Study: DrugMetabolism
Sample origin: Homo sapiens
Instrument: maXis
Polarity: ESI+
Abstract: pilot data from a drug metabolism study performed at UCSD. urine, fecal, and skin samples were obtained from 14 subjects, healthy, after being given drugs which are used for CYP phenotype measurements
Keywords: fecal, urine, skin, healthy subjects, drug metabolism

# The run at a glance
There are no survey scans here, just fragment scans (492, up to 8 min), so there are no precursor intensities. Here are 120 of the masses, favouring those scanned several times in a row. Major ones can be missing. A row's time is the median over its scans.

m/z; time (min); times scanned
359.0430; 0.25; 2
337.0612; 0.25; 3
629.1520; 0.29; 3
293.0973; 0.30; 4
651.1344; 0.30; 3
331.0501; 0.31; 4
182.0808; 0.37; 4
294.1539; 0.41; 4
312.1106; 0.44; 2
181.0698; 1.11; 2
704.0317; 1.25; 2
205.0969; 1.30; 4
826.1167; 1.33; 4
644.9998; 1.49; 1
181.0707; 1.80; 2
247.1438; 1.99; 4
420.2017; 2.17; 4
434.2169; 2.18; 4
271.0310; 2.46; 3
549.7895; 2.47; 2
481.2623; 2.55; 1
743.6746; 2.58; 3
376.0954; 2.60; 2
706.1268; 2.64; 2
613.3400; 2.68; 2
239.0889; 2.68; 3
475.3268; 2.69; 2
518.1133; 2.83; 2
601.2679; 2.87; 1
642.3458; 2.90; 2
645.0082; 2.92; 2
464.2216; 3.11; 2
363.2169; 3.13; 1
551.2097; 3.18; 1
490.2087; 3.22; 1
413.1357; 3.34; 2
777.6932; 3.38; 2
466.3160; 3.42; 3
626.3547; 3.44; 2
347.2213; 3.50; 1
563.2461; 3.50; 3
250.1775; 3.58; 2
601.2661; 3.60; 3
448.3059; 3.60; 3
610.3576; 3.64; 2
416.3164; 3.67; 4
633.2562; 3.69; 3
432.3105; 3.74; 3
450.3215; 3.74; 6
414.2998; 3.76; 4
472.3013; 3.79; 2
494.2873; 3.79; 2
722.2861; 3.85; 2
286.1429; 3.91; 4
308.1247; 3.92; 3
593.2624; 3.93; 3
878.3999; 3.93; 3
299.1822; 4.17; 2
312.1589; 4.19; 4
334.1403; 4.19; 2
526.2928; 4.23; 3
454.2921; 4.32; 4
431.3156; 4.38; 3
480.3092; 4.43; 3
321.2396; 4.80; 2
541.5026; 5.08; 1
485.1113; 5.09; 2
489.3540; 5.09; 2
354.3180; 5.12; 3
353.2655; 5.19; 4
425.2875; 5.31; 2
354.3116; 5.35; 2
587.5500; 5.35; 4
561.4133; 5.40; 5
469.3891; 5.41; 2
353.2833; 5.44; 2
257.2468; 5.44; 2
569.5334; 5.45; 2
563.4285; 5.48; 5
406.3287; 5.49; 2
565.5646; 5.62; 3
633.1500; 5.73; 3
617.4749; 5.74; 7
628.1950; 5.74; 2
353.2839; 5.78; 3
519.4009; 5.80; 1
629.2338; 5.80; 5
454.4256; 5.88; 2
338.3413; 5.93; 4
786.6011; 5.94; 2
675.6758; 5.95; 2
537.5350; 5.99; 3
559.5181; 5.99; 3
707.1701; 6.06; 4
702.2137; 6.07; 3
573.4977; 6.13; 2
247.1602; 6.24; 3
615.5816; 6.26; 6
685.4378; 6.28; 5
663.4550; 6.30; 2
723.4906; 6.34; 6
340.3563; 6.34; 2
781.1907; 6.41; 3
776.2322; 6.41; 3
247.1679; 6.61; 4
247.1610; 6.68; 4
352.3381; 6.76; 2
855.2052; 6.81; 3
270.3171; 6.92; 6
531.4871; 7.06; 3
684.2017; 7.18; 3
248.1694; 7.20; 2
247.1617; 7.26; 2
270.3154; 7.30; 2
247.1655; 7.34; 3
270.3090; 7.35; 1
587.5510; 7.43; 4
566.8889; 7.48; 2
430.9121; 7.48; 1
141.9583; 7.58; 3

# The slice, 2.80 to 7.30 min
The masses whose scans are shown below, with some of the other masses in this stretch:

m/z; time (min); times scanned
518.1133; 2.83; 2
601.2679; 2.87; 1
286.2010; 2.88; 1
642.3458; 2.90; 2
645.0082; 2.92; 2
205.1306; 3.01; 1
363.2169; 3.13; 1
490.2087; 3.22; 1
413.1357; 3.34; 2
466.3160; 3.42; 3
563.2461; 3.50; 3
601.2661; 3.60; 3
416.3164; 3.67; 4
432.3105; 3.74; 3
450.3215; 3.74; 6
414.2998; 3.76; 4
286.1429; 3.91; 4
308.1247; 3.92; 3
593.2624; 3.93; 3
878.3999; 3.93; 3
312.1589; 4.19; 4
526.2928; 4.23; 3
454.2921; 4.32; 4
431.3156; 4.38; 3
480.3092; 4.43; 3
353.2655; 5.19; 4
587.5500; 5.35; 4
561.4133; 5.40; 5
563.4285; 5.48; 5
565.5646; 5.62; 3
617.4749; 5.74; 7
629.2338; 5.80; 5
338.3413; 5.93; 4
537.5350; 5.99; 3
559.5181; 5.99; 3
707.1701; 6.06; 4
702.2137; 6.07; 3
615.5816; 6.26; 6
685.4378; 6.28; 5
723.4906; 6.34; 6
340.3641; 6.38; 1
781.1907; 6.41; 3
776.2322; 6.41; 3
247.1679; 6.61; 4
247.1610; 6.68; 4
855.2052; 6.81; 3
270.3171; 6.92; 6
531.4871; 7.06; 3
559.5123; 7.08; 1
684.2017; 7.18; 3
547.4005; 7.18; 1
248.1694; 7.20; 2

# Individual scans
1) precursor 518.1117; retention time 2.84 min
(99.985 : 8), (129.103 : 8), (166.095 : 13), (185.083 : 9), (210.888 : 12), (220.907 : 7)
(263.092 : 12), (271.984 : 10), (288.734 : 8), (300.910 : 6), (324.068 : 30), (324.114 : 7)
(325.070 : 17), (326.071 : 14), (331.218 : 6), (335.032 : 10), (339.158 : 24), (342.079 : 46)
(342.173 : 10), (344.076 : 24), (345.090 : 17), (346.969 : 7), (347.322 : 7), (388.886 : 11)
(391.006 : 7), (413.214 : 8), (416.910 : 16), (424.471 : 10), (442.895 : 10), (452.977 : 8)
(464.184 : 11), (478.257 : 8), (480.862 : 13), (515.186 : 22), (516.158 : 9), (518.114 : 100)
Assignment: C24H22ClFN3O7+; most likely C24H21ClFN3O7 as [M+H]+. No structure assigned. Estimated probability 0.74.
Peak assignments: 518.114 C24H22ClFN3O7+ precursor; 344.076 C17H14NO7+; 342.173 C23H22N2O+•; 339.158 C19H21N3O3+•; 185.083 C9H14ClN2+
Ranked candidates for C24H21ClFN3O7 [M+H]+: 1-hydroxymidazolam beta-glucuronide, O=C(O)C1OC(OCc2ncc3n2-c2ccc(Cl)cc2C(c2ccccc2F)=NC3)C(O)C(O)C1O, p=39%; 4-hydroxymidazolam beta-glucuronide, Cc1ncc2n1-c1ccc(Cl)cc1C(c1ccccc1F)=NC2OC1OC(C(=O)O)C(O)C(O)C1O, p=21%; O=C(O)C1OC(OCc2cnc3n2-c2ccc(Cl)cc2C(c2ccccc2F)=NC3)C(O)C(O)C1O, p=7%; not listed, p=33%

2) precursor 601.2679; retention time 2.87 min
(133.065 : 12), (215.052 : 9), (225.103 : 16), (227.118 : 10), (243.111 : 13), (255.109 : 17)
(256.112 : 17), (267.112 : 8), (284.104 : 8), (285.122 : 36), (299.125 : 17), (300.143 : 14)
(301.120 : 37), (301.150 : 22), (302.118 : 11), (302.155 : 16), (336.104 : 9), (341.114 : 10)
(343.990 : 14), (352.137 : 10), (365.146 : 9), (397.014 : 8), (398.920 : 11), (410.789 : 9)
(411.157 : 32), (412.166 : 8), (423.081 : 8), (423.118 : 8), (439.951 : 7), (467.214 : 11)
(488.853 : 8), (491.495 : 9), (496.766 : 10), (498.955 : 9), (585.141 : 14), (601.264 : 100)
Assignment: C33H37N4O7+; most likely C33H36N4O7 as [M+H]+. No structure assigned. Estimated probability 0.81. Class: Tetrapyrroles and derivatives. This scan alone may not settle the call.
Peak assignments: 601.264 C33H37N4O7+ precursor; 423.118 C22H19N2O7+; 412.166 C25H22N3O3+; 365.146 C16H21N4O6+; 341.114 C18H17N2O5+; 336.104 C14H16N4O6+•; 302.118 C20H16NO2+; 301.150 C12H21N4O5+; 301.120 C19H15N3O+•; 300.143 C14H22NO6+; 299.125 C16H17N3O3+•; 285.122 C16H17N2O3+; 267.112 C16H15N2O2+; 255.109 C10H15N4O4+; 243.111 C14H15N2O2+; 227.118 C14H15N2O+; 225.103 C14H13N2O+; 215.052 C7H9N3O5+•; 133.065 C9H9O+

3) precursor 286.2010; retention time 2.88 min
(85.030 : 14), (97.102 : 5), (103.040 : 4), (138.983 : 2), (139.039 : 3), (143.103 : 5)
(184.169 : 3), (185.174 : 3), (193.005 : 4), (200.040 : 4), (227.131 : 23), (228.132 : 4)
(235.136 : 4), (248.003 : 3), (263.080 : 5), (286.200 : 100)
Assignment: The ion is C15H28NO4+.

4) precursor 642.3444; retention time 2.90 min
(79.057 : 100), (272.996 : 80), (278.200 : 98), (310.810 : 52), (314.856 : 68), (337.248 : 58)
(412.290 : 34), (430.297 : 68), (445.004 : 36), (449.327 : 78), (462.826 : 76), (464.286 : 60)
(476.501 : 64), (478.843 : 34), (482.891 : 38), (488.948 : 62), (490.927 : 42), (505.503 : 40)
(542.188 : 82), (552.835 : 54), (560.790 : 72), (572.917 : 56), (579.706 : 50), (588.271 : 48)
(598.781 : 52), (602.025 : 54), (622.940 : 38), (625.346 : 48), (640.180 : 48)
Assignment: Best ion formula, uncertain: C32H52NO12+. This scan alone may not settle the call. Much of the strong signal is not assigned to this ion.

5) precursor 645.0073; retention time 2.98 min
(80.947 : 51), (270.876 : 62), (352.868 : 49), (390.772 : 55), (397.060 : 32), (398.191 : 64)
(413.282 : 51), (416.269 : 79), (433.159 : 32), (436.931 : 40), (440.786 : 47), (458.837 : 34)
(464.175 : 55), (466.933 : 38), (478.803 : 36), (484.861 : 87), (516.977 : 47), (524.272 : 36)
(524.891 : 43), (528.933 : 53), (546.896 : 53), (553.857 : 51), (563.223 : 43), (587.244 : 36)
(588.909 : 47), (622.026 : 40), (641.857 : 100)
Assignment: Reads as inorganic or metal-containing ion. Estimated probability 0.65.

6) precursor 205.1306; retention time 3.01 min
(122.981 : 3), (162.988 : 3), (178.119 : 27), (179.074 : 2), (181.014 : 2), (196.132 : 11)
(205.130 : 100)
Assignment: The ion is C10H18N2NaO+. This scan alone may not settle the call.

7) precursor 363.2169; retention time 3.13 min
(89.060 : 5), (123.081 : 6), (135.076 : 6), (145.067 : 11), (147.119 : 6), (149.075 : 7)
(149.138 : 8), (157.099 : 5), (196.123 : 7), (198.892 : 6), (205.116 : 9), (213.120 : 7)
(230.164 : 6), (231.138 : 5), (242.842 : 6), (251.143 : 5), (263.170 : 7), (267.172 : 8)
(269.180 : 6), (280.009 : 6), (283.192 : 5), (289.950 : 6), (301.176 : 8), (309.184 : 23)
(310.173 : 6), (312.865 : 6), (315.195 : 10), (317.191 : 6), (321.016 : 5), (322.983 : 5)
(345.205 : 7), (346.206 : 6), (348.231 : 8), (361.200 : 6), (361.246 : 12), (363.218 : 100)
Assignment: Best ion formula, uncertain: C21H31O5+.

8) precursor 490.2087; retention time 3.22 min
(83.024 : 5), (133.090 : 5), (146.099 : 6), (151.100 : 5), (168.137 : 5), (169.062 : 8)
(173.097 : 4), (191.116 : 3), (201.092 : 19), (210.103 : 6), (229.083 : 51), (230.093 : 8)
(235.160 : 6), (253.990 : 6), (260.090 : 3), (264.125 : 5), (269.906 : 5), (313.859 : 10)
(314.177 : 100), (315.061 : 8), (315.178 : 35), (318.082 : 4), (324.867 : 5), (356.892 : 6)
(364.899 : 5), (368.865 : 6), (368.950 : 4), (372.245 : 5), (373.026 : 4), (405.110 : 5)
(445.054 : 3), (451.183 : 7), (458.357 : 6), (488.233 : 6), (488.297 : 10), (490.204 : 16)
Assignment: Best ion formula, uncertain: C25H32NO9+. This scan alone may not settle the call.

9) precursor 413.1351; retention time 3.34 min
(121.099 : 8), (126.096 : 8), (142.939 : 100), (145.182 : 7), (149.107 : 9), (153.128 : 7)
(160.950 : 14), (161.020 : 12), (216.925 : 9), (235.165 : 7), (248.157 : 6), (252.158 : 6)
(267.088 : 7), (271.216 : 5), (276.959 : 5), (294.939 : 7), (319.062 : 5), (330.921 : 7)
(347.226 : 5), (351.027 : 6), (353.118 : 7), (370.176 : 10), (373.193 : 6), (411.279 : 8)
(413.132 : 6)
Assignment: By mass alone: 153.128 C10H17O+, 149.107 C9H13N2+. No confident formula. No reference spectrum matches.

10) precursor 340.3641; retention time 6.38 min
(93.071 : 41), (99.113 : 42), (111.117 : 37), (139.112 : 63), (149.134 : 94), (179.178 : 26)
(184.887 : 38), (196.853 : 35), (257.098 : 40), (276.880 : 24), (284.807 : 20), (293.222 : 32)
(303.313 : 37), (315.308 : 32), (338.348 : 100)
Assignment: By mass alone: 139.112 C9H15O+, 111.117 C8H15+. No confident formula. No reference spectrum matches.

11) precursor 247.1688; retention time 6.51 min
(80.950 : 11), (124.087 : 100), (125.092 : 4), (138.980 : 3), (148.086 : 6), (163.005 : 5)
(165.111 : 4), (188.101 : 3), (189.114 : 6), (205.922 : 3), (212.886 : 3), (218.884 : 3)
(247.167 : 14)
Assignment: Best ion formula, uncertain: C16H23O2+. This scan alone may not settle the call. Much of the strong signal is not assigned to this ion.

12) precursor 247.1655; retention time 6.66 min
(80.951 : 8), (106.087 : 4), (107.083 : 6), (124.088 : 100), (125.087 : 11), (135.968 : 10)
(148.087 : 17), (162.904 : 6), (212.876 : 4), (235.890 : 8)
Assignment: Best ion formula, uncertain: C12H19N6+. This scan alone may not settle the call.

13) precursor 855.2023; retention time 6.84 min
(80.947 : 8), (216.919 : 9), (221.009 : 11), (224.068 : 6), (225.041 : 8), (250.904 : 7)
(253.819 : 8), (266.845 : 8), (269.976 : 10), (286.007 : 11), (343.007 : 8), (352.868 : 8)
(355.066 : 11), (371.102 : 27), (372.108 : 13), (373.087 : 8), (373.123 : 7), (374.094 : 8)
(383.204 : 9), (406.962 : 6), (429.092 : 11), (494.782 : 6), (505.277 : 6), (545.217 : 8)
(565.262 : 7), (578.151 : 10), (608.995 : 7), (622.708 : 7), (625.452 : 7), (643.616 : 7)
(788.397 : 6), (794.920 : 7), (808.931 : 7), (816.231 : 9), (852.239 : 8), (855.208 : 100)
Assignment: Reads as siloxane background ion. This scan alone may not settle the call. Estimated probability 0.93.

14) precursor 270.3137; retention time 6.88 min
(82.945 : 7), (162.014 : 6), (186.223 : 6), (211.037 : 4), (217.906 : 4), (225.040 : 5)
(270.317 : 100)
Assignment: Best ion formula, uncertain: C18H40N+. This scan alone may not settle the call.

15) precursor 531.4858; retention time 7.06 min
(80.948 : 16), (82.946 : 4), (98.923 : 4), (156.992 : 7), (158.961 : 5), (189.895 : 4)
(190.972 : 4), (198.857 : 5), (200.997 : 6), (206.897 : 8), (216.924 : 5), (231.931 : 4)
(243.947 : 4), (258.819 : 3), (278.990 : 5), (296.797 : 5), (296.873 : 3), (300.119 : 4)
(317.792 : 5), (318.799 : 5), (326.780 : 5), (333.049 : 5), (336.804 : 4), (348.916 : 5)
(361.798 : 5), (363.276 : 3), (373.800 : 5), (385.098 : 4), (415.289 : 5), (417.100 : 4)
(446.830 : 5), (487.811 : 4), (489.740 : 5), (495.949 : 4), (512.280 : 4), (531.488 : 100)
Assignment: The ion is C32H64N2NaO2+. Another ion of the same compound would help confirm this.

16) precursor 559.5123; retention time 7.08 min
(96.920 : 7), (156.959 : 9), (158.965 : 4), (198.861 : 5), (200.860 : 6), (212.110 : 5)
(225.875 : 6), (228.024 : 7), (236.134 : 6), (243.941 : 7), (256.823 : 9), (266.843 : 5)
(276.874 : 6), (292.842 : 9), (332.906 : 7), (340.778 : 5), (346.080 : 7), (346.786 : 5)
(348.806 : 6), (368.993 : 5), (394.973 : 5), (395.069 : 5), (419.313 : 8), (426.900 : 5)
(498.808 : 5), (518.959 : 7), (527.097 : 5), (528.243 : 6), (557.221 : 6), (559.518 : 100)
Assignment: Reads as inorganic or metal-containing ion. Estimated probability 0.65.

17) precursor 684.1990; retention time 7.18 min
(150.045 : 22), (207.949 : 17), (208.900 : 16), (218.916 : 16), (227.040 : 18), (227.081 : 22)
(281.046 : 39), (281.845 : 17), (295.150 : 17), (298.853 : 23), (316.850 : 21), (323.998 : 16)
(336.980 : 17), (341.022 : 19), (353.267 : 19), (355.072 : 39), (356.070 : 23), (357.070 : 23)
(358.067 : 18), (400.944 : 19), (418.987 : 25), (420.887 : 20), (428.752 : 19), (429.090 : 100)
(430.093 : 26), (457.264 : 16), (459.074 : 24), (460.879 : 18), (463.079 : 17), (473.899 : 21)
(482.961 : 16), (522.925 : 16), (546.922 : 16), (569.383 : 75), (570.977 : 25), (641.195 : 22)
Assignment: Reads as siloxane background ion. This scan alone may not settle the call. Estimated probability 0.93.

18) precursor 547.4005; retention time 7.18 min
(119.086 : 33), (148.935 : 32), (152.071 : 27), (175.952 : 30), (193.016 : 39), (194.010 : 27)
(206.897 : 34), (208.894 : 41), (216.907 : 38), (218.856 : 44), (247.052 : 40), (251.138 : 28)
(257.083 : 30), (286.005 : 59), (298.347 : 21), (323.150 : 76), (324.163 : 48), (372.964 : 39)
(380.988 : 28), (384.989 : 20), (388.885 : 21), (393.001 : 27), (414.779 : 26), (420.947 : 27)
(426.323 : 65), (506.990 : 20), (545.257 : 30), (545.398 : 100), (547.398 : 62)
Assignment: The ion is C33H55O6+. This scan alone may not settle the call. Much of the strong signal is not assigned to this ion.

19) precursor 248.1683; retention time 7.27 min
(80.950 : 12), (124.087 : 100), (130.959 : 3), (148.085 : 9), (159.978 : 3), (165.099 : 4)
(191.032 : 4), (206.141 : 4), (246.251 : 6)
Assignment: Best ion formula, uncertain: C12H19N6+. The selected precursor is its M+1 isotope peak. Estimated probability 0.53.

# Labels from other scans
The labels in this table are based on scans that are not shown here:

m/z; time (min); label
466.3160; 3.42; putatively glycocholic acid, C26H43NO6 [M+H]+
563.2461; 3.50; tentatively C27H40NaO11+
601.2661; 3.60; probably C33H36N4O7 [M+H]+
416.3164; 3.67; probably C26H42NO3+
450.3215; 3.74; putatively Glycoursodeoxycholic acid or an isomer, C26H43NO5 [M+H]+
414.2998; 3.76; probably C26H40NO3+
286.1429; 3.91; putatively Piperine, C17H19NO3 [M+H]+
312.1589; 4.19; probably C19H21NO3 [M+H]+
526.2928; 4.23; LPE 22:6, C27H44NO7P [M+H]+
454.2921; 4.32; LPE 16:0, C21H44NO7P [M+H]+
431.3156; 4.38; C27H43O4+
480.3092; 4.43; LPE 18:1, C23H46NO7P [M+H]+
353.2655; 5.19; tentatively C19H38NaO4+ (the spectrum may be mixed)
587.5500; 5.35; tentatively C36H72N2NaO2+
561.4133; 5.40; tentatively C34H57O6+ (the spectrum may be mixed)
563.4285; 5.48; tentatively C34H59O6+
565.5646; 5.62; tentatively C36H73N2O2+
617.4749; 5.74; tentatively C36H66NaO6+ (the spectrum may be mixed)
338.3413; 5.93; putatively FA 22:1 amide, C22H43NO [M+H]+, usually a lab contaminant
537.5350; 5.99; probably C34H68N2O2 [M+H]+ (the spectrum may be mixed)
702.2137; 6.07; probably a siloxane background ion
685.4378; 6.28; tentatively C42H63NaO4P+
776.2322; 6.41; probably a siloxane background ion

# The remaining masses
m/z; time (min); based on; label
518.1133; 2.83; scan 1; probably C24H21ClFN3O7 [M+H]+
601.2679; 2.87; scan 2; probably C33H36N4O7 [M+H]+
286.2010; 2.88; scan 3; probably C15H28NO4+
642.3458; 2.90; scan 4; tentatively C32H52NO12+ (the spectrum may be mixed)
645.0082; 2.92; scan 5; probably an inorganic or metal-containing ion
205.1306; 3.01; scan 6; probably C10H18N2NaO+
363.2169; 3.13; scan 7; tentatively C21H31O5+
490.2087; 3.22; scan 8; tentatively C25H32NO9+
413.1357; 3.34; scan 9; unlabelled
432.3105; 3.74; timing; probably [M+H-H2O]+ of the molecule that gives 450.3215 (putatively Glycoursodeoxycholic acid or an isomer)
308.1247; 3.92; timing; probably [M+Na]+ of the molecule that gives 286.1429 (putatively Piperine)
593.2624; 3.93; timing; probably [2M+Na]+ of the molecule that gives 286.1429 (putatively Piperine)
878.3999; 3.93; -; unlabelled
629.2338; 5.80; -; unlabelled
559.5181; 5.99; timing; probably [M+Na]+ of the molecule that gives 537.5350 (C34H68N2O2)
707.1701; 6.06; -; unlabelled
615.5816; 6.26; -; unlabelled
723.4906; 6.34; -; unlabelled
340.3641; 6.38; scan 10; unlabelled
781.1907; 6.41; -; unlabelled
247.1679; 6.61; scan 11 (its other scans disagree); tentatively C16H23O2+ (the spectrum may be mixed)
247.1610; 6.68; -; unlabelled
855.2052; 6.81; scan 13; probably a siloxane background ion
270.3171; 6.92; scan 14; tentatively C18H40N+
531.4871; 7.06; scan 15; probably C32H64N2NaO2+
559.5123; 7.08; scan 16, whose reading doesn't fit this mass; unlabelled
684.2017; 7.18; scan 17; probably a siloxane background ion
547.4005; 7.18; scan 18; probably C33H55O6+ (the spectrum may be mixed)
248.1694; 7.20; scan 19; perhaps an isotope peak of C12H19N6+

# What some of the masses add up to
- At 3.74 min, 2 masses probably come from one molecule, putatively Glycoursodeoxycholic acid or an isomer (C26H43NO5): 450.3215 [M+H]+ and 432.3105 [M+H-H2O]+.
- At 3.91 min, 3 masses probably come from one molecule, putatively Piperine (C17H19NO3): 286.1429 [M+H]+, 308.1247 [M+Na]+ and 593.2624 [2M+Na]+.
- At 5.99 min, 2 masses probably come from one molecule, C34H68N2O2: 537.5350 [M+H]+ and 559.5181 [M+Na]+.